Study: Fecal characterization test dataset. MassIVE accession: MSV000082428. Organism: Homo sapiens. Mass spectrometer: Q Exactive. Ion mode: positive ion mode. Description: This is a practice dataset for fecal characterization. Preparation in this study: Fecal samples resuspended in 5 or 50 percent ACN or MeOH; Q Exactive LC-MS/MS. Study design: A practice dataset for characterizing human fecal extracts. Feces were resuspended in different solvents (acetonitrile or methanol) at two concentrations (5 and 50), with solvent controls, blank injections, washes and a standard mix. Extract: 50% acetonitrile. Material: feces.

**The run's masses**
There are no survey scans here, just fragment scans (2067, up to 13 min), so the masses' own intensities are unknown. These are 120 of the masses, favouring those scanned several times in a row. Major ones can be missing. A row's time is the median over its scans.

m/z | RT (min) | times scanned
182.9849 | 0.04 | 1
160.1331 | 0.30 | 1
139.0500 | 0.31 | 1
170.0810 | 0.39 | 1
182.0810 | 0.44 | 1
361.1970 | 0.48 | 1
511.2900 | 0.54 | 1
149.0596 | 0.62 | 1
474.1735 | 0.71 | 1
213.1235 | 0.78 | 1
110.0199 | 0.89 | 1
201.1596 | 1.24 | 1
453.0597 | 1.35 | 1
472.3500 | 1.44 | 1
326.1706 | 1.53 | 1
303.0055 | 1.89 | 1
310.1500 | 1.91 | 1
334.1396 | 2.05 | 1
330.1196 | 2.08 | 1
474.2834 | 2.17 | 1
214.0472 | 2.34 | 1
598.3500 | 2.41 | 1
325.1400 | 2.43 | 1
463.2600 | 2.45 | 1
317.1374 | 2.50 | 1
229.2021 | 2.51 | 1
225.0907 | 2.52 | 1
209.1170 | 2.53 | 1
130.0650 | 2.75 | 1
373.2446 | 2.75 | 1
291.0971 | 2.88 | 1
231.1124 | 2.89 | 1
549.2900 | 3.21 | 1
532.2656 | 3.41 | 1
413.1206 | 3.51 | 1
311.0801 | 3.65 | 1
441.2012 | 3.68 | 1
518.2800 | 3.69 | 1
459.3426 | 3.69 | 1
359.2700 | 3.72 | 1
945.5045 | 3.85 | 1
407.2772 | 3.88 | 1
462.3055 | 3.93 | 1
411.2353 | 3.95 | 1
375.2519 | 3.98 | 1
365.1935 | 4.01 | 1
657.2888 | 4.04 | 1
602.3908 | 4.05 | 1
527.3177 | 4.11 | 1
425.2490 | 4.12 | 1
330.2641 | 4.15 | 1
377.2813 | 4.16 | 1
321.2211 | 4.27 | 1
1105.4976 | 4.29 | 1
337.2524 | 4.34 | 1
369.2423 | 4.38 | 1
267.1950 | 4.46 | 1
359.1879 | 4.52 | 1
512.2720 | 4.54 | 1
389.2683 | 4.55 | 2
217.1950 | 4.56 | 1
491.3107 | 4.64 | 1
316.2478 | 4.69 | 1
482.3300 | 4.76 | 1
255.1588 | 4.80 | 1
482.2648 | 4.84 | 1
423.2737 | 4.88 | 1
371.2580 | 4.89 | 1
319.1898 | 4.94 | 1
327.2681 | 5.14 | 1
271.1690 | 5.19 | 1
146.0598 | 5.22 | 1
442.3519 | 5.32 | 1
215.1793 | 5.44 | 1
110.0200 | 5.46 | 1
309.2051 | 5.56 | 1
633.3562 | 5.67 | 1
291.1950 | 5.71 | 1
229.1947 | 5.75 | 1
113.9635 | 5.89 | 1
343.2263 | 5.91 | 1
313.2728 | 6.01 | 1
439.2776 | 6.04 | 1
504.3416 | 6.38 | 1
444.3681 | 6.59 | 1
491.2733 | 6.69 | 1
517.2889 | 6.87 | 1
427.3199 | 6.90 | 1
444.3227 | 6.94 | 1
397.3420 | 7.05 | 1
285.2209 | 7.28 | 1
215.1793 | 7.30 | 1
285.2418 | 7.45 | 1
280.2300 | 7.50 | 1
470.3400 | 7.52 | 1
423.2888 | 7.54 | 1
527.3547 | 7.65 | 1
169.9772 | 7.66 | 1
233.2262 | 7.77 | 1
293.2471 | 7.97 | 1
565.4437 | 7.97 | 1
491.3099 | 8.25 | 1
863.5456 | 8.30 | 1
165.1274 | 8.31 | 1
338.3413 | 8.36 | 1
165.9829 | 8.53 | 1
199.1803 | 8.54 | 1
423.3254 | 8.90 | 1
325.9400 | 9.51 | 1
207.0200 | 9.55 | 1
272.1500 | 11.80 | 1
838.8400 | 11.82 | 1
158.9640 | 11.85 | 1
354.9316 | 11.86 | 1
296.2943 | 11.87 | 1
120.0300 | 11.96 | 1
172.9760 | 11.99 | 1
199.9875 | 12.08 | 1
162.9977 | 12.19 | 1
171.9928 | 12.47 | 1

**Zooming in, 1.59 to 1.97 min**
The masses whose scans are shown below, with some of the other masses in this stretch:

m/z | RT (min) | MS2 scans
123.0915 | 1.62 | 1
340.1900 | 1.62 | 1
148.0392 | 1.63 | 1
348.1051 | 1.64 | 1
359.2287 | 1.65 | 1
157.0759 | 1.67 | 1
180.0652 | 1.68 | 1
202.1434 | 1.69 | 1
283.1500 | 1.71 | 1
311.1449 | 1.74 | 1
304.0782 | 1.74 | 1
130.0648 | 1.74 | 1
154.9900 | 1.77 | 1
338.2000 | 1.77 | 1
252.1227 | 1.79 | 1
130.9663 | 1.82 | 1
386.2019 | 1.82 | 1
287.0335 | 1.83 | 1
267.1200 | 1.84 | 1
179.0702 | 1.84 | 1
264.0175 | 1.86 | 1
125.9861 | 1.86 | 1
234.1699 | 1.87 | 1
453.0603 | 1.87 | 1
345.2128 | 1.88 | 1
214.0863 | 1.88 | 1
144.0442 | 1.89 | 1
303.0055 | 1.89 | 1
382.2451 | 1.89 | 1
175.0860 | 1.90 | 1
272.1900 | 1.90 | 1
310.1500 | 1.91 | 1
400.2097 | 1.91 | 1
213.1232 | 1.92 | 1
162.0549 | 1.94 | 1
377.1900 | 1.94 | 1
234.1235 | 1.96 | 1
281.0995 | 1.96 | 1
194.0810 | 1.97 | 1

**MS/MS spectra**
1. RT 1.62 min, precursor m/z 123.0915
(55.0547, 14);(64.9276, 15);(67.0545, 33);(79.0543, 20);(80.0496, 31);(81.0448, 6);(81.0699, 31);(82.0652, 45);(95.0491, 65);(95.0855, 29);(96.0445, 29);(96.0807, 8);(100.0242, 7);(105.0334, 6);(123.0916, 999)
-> Composition C7H11N2+; not identified further. Confidence 0.99.
Annotated peaks:
- 55.0547 = C4H7+ (loss of C3H4N2)
- 67.0545 = C5H7+ (loss of C2H4N2)
- 79.0543 = C6H7+ (loss of CH4N2)
- 80.0496 = C5H6N+ (loss of C2H5N)
- 81.0448 = C4H5N2+ (loss of C3H6)
- 81.0699 = C6H9+ (loss of CH2N2)
- 82.0652 = C5H8N+ (loss of C2H3N)
- 96.0807 = C6H10N+ (loss of HCN)
- 123.0916 = C7H11N2+ precursor

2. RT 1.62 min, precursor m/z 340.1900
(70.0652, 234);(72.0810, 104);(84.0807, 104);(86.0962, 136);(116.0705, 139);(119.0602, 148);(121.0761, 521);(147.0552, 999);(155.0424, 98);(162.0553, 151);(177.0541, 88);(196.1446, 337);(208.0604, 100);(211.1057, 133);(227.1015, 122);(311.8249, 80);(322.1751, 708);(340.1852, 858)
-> Small ions: 121.0761 C7H9N2+, 119.0602 C7H7N2+, 116.0705 C5H10NO2+, 86.0962 C5H12N+, 84.0807 C5H10N+, 72.0810 C4H10N+, 70.0652 C4H8N+. Commonly read as 70.0652 (proline immonium), though other structures fit.

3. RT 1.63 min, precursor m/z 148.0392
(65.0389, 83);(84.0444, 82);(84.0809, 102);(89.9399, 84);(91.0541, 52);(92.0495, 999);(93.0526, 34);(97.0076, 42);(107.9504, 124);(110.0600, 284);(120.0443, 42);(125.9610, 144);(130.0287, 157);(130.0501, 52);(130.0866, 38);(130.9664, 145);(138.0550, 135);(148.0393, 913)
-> Composition C8H6NO2+; not identified further. Confidence 0.99.
Chance of each structure for C8H7NO3 [M+H-H2O]+:
- 0.24 Formylanthranilic acid, O=CNc1ccccc1C(=O)O
- 0.03 Isatinic acid, Nc1ccccc1C(=O)C(=O)O
- 0.73 other
Annotated peaks:
- 65.0389 = C5H5+ (loss of C3HNO2)
- 92.0495 = C6H6N+ (loss of C2O2)
- 120.0443 = C7H6NO+ (loss of CO)
- 148.0393 = C8H6NO2+ precursor

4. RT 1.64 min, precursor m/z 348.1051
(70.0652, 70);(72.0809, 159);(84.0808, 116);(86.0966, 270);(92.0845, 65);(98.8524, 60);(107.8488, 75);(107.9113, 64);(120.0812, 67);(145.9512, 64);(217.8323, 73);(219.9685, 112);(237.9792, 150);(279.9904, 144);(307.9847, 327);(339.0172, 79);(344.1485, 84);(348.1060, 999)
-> Small ions: 120.0812 C8H10N+, 86.0966 C5H12N+, 84.0808 C5H10N+, 72.0809 C4H10N+, 70.0652 C4H8N+. Commonly read as 120.0812 (phenylalanine immonium), 86.0966 (leucine or isoleucine immonium), 84.0808 (lysine or pipecolate immonium), though other structures fit.

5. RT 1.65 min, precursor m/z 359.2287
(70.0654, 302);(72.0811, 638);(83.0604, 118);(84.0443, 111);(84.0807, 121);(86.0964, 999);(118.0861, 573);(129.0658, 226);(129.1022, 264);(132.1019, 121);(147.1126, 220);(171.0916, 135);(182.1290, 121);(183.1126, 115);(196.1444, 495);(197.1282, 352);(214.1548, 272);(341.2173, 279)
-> C16H31N4O5+; most likely C16H30N4O5 as [M+H]+. No structure assigned. Confidence 0.97.
Chance of each structure for C16H30N4O5 [M+H]+:
- 0.12 Gln-Leu-Val, CC(C)CC(NC(=O)C(N)CCC(N)=O)C(=O)NC(C(=O)O)C(C)C
- 0.08 Gln-Ile-Val, CCC(C)C(NC(=O)C(N)CCC(N)=O)C(=O)NC(C(=O)O)C(C)C
- 0.80 other
Annotated peaks:
- 70.0654 = C4H8N+
- 72.0811 = C4H10N+
- 83.0604 = C4H7N2+
- 84.0443 = C4H6NO+
- 84.0807 = C5H10N+
- 86.0964 = C5H12N+
- 118.0861 = C5H12NO2+
- 129.0658 = C5H9N2O2+
- 129.1022 = C6H13N2O+
- 132.1019 = C6H14NO2+
- 147.1126 = C6H15N2O2+
- 171.0916 = C11H11N2+
- 182.1290 = C9H16N3O+
- 183.1126 = C9H15N2O2+
- 196.1444 = C10H18N3O+
- 197.1282 = C10H17N2O2+
- 214.1548 = C10H20N3O2+
- 341.2173 = C16H29N4O4+ (loss of H2O)

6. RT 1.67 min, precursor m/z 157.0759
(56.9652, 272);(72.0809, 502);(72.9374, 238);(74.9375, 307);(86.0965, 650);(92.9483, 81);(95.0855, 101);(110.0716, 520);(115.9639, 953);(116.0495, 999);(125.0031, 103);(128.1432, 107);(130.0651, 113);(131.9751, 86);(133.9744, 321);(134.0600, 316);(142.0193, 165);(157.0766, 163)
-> Ion formula probably C10H9N2+. This spectrum alone may not be enough to confirm it. Much of the strong signal is not assigned to this ion.

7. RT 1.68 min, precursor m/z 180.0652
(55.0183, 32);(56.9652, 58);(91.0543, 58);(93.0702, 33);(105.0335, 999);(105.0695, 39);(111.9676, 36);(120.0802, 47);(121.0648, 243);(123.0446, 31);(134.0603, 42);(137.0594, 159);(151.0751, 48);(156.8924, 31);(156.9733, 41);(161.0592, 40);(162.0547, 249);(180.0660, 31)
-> C9H10NO3+; most likely C9H9NO3 as [M+H]+. No structure assigned. Confidence 0.97.
Chance of each structure for C9H9NO3 [M+H]+:
- 0.43 Hippuric acid, O=C(O)CNC(=O)c1ccccc1
- 0.57 other
Annotated peaks:
- 91.0543 = C7H7+ (loss of C2H3NO3)
- 105.0335 = C7H5O+ (loss of C2H5NO2)
- 121.0648 = C8H9O+ (loss of CHNO2)
- 134.0603 = C8H8NO+ (loss of CH2O2)
- 137.0594 = C8H9O2+ (loss of HNCO)
- 162.0547 = C9H8NO2+ (loss of H2O)
- 180.0660 = C9H10NO3+ precursor

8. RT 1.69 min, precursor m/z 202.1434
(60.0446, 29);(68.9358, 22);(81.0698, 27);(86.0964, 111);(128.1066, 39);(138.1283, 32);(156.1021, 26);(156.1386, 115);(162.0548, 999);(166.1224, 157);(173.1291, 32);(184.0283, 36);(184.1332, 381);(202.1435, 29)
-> C10H20NO3+; most likely C10H19NO3 as [M+H]+. No structure assigned. Much of the strong signal is not assigned to this ion.

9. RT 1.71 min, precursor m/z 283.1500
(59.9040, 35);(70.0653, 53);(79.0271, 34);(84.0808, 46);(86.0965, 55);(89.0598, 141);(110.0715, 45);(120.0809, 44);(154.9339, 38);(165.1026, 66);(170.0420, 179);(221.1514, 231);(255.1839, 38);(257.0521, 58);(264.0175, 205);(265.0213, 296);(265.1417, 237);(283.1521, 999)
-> Small ions: 110.0715 C5H8N3+, 89.0598 C4H9O2+, 86.0965 C5H12N+, 84.0808 C5H10N+, 70.0653 C4H8N+. Commonly read as 110.0715 (histidine immonium), 89.0598 (polyethylene glycol unit), 86.0965 (leucine or isoleucine immonium), though other structures fit.

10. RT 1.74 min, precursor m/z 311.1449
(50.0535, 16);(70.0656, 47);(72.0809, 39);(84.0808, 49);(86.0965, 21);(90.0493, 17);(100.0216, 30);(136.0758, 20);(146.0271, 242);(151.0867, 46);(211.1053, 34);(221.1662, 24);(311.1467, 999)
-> Small ions: 86.0965 C5H12N+, 84.0808 C5H10N+, 72.0809 C4H10N+, 70.0656 C4H8N+. Commonly read as 84.0808 (lysine or pipecolate immonium), 70.0656 (proline immonium), though other structures fit.

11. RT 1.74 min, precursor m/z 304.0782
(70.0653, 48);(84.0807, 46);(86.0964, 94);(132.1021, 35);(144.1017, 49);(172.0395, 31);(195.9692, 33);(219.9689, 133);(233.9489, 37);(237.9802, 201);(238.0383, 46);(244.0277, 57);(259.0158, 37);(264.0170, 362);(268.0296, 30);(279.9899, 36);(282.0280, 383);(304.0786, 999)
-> Small ions: 144.1017 C7H14NO2+, 132.1021 C6H14NO2+, 86.0964 C5H12N+, 84.0807 C5H10N+, 70.0653 C4H8N+. Commonly read as 86.0964 (leucine or isoleucine immonium), though other structures fit.

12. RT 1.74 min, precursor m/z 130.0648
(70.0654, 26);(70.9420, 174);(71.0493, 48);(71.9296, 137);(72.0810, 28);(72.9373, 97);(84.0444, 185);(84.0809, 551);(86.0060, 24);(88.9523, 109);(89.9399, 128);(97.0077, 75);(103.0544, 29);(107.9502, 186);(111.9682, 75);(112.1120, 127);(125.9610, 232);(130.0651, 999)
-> Ion formula probably C9H8N+. This spectrum alone may not be enough to confirm it. Much of the strong signal is not assigned to this ion.

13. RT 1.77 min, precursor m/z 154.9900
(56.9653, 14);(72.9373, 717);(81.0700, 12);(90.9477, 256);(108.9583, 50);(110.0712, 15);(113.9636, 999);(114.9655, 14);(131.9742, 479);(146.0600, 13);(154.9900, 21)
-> Reads as inorganic or metal-containing ion. Confidence 0.80.

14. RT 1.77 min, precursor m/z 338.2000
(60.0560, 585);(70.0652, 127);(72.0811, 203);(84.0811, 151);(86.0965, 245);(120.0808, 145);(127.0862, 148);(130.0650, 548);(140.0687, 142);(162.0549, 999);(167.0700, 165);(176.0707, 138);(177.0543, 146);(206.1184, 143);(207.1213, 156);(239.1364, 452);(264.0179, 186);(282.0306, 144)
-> Small ions: 130.0650 C9H8N+, 120.0808 C8H10N+, 86.0965 C5H12N+, 84.0811 C5H10N+, 72.0811 C4H10N+, 70.0652 C4H8N+. Commonly read as 130.0650 (indole methylene), 86.0965 (leucine or isoleucine immonium), 84.0811 (lysine or pipecolate immonium), though other structures fit.

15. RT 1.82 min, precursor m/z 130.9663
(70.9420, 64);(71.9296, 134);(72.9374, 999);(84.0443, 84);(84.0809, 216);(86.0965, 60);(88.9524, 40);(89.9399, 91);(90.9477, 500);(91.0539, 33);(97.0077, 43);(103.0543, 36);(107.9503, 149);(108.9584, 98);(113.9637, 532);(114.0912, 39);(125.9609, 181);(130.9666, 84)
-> Reads as inorganic or metal-containing ion. Confidence 0.80.

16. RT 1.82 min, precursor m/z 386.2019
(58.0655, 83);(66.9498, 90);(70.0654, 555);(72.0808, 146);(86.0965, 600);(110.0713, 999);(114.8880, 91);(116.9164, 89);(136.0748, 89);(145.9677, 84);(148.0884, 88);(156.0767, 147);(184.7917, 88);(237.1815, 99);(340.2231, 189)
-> Ion formula probably C16H28N5O6+. A better scan would help confirm this. Confidence 0.63.
Annotated peaks:
- 58.0655 = C3H8N+
- 70.0654 = C4H8N+
- 72.0808 = C4H10N+
- 86.0965 = C5H12N+
- 110.0713 = C5H8N3+
- 136.0748 = C8H10NO+
- 156.0767 = C6H10N3O2+
- 237.1815 = C10H25N2O4+

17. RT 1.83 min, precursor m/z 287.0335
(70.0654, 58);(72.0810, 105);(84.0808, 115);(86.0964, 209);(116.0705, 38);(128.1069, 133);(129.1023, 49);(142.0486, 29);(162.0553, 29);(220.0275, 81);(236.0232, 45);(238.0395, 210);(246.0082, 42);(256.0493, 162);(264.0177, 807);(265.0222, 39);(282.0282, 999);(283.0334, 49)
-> Small ions: 86.0964 C5H12N+, 84.0808 C5H10N+, 72.0810 C4H10N+, 70.0654 C4H8N+. Commonly read as 86.0964 (leucine or isoleucine immonium), though other structures fit.

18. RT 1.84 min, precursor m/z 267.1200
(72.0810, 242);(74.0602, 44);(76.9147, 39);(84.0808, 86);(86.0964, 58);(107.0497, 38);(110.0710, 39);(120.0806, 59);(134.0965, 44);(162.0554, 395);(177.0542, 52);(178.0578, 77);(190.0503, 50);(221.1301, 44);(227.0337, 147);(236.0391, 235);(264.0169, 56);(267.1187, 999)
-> Small ions: 134.0965 C9H12N+, 120.0806 C8H10N+, 110.0710 C5H8N3+, 86.0964 C5H12N+, 84.0808 C5H10N+, 74.0602 C3H8NO+, 72.0810 C4H10N+. Commonly read as 120.0806 (phenylalanine immonium), 84.0808 (lysine or pipecolate immonium), though other structures fit.

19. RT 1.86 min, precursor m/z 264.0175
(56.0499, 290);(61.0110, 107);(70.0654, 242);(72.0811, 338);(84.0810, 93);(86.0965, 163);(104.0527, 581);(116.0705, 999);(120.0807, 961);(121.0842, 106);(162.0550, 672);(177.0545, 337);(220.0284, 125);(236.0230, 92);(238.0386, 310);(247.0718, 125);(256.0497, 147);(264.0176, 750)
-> Neutral losses: CO2 to 220.0284. Small ions: 70.0654 C4H8N+, 56.0499 C3H6N+. Commonly read as 70.0654 (proline immonium), though other structures fit.

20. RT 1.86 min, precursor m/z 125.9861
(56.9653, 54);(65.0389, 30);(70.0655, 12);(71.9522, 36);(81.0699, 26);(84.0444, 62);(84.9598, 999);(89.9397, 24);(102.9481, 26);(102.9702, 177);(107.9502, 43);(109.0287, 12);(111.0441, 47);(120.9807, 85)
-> Likely calcium adduct ion: CaC3H4NO2+. Confidence 0.65.

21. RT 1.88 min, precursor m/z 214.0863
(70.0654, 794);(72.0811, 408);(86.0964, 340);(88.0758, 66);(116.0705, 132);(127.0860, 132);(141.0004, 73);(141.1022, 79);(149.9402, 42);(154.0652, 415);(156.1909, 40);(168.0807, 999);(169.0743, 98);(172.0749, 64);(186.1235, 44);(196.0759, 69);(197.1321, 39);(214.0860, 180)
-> Composition C13H12NO2+; not identified further.

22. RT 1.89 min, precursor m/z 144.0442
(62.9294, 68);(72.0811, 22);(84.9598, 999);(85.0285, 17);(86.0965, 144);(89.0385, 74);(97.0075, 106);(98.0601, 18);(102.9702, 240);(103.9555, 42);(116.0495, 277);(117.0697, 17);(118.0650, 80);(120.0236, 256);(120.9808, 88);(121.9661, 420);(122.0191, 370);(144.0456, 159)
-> Composition C9H6NO+; not identified further. This ion alone may not settle the call. Much of the strong signal is not assigned to this ion.

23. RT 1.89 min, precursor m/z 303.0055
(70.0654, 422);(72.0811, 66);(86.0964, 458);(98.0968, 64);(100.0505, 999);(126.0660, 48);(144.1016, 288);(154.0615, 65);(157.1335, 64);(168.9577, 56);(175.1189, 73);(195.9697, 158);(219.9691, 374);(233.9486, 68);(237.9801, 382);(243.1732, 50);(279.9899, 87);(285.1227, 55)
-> Reads as inorganic or metal-containing ion. A better scan would help confirm this. Confidence 0.78.

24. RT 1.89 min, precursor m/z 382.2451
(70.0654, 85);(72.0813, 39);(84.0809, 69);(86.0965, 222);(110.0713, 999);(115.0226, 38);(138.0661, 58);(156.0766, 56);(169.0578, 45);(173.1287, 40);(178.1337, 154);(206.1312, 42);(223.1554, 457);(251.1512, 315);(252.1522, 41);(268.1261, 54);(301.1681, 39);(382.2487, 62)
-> C18H32N5O4+; most likely C18H31N5O4 as [M+H]+. No structure assigned. Confidence 0.98.
Chance of each structure for C18H31N5O4 [M+H]+:
- 0.16 CC(C)CC(NC(=O)C(CC(C)C)NC(=O)C(N)Cc1cnc[nH]1)C(=O)O
- 0.08 CCC(C)C(NC(=O)C(CC(C)C)NC(=O)C(N)Cc1cnc[nH]1)C(=O)O
- 0.08 CCC(C)C(NC(=O)C(NC(=O)C(N)Cc1cnc[nH]1)C(C)CC)C(=O)O
- 0.06 CCC(C)C(NC(=O)C(N)Cc1cnc[nH]1)C(=O)NC(CC(C)C)C(=O)O
- 0.62 other
Annotated peaks:
- 70.0654 = C4H8N+
- 84.0809 = C5H10N+
- 86.0965 = C5H12N+
- 110.0713 = C5H8N3+
- 138.0661 = C6H8N3O+
- 156.0766 = C6H10N3O2+
- 173.1287 = C8H17N2O2+
- 178.1337 = C10H16N3+
- 223.1554 = C11H19N4O+
- 382.2487 = C18H32N5O4+ precursor

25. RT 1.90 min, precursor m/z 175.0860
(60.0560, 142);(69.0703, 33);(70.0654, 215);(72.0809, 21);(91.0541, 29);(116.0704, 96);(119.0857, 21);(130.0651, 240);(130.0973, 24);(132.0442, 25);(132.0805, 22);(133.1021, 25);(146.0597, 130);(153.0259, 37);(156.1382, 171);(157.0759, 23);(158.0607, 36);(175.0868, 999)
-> Ion formula probably C10H11N2O+. Confidence 0.85.
Annotated peaks:
- 70.0654 = C4H8N+
- 91.0541 = C7H7+ (loss of C3H4N2O)
- 119.0857 = C9H11+ (loss of CN2O)
- 130.0651 = C9H8N+ (loss of CH3NO)
- 132.0442 = C8H6NO+ (loss of C2H5N)
- 132.0805 = C9H10N+ (loss of HNCO)
- 146.0597 = C9H8NO+ (loss of CH3N)
- 157.0759 = C10H9N2+ (loss of H2O)
- 158.0607 = C10H8NO+ (loss of NH3)
- 175.0868 = C10H11N2O+ precursor

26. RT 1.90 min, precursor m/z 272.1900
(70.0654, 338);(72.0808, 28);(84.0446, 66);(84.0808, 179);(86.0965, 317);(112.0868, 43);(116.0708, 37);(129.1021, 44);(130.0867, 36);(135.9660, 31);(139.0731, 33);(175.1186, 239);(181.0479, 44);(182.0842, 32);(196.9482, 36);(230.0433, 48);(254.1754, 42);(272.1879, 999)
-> Small ions: 112.0868 C5H10N3+, 86.0965 C5H12N+, 84.0808 C5H10N+, 72.0808 C4H10N+, 70.0654 C4H8N+. Commonly read as 86.0965 (leucine or isoleucine immonium), 84.0808 (lysine or pipecolate immonium), 70.0654 (proline immonium), though other structures fit.

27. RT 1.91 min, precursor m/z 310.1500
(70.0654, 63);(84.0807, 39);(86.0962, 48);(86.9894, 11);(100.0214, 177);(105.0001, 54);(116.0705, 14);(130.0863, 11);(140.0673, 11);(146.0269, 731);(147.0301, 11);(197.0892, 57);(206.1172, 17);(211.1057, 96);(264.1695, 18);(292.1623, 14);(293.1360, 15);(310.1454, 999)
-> Small ions: 86.0962 C5H12N+, 84.0807 C5H10N+, 70.0654 C4H8N+.

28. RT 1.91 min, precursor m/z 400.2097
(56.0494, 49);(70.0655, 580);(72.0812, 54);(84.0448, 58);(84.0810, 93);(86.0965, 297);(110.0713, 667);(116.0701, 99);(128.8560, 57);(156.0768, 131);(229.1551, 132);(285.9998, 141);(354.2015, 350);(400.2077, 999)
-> Small ions: 156.0768 C6H10N3O2+, 116.0701 C5H10NO2+, 110.0713 C5H8N3+, 86.0965 C5H12N+, 84.0810 C5H10N+, 84.0448 C4H6NO+, 72.0812 C4H10N+, 70.0655 C4H8N+, 56.0494 C3H6N+. Commonly read as 110.0713 (histidine immonium), 86.0965 (leucine or isoleucine immonium), 70.0655 (proline immonium), though other structures fit.

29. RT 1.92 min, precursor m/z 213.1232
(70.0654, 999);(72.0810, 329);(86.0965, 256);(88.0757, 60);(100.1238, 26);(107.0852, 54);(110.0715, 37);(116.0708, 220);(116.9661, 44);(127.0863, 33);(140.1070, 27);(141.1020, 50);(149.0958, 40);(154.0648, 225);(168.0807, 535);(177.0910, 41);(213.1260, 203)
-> Ion formula probably C10H17N2O3+. This spectrum alone may not be enough to confirm it. Confidence 0.84.
Chance of each structure for C10H16N2O3 [M+H]+:
- 0.44 Pro-Pro, O=C(O)C1CCCN1C(=O)C1CCCN1
- 0.56 other
Annotated peaks:
- 70.0654 = C4H8N+
- 72.0810 = C4H10N+
- 86.0965 = C5H12N+
- 88.0757 = C4H10NO+
- 107.0852 = C8H11+
- 116.0708 = C5H10NO2+ (loss of C5H7NO)
- 141.1020 = C7H13N2O+ (loss of C3H4O2)

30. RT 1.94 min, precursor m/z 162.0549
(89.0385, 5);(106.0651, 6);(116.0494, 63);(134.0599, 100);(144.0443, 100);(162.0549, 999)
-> C9H8NO2+; most likely C9H7NO2 as [M+H]+. No structure assigned. Confidence 1.00.
Annotated peaks:
- 89.0385 = C7H5+ (loss of C2H3NO2)
- 106.0651 = C7H8N+ (loss of C2O2)
- 116.0494 = C8H6N+ (loss of CH2O2)
- 134.0599 = C8H8NO+ (loss of CO)
- 144.0443 = C9H6NO+ (loss of H2O)
- 162.0549 = C9H8NO2+ precursor

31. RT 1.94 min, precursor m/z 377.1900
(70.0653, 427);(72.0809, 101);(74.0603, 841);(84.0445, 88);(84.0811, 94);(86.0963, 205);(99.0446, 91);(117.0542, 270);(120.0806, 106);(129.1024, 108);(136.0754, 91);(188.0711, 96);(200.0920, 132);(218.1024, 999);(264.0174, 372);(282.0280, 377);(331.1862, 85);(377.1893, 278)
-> C16H29N2O8+; most likely C16H28N2O8 as [M+H]+. No structure assigned. Confidence 0.75.
Annotated peaks:
- 70.0653 = C4H8N+
- 72.0809 = C4H10N+
- 74.0603 = C3H8NO+
- 84.0445 = C4H6NO+
- 84.0811 = C5H10N+
- 86.0963 = C5H12N+
- 99.0446 = C5H7O2+
- 117.0542 = C5H9O3+
- 120.0806 = C8H10N+
- 129.1024 = C6H13N2O+
- 136.0754 = C8H10NO+
- 188.0711 = C11H10NO2+
- 200.0920 = C9H14NO4+
- 218.1024 = C9H16NO5+
- 331.1862 = C15H27N2O6+ (loss of CH2O2)
- 377.1893 = C16H29N2O8+ precursor

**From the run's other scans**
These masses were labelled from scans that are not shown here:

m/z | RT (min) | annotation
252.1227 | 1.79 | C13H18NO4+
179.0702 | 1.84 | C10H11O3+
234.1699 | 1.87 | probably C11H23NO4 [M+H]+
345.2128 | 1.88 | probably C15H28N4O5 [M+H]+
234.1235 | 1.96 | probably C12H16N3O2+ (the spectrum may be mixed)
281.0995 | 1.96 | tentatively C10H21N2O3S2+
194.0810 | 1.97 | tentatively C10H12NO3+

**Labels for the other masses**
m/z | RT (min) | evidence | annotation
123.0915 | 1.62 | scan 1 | C7H11N2+
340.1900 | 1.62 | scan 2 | not assigned
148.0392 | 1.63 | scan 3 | C8H6NO2+
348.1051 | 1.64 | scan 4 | not assigned
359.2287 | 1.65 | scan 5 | probably C16H30N4O5 [M+H]+
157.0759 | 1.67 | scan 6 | tentatively C10H9N2+ (the spectrum may be mixed)
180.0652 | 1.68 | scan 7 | probably C9H9NO3 [M+H]+
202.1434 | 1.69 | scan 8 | probably C10H19NO3 [M+H]+ (the spectrum may be mixed)
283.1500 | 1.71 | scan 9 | not assigned
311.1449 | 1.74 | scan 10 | not assigned
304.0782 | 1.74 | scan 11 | not assigned
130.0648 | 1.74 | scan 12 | tentatively C9H8N+ (the spectrum may be mixed)
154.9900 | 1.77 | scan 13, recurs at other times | probably an inorganic or metal-containing ion (perhaps background, or a peak's tail)
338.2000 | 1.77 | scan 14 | not assigned
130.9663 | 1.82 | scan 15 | probably an inorganic or metal-containing ion
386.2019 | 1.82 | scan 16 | tentatively C16H28N5O6+
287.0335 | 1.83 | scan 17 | not assigned
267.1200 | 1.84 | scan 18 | not assigned
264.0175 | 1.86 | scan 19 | not assigned
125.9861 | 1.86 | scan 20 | probably a calcium adduct ion
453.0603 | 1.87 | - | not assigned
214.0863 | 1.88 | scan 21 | probably C13H12NO2+
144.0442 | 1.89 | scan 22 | probably C9H6NO+ (the spectrum may be mixed)
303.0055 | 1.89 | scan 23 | probably an inorganic or metal-containing ion
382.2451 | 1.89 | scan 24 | probably C18H31N5O4 [M+H]+
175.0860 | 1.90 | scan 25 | tentatively C10H11N2O+
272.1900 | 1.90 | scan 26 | not assigned
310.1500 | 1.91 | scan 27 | not assigned
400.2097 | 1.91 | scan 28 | not assigned
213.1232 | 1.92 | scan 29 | tentatively C10H17N2O3+
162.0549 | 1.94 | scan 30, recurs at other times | probably C9H7NO2 [M+H]+ (perhaps background, or a peak's tail)
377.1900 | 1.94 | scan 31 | probably C16H28N2O8 [M+H]+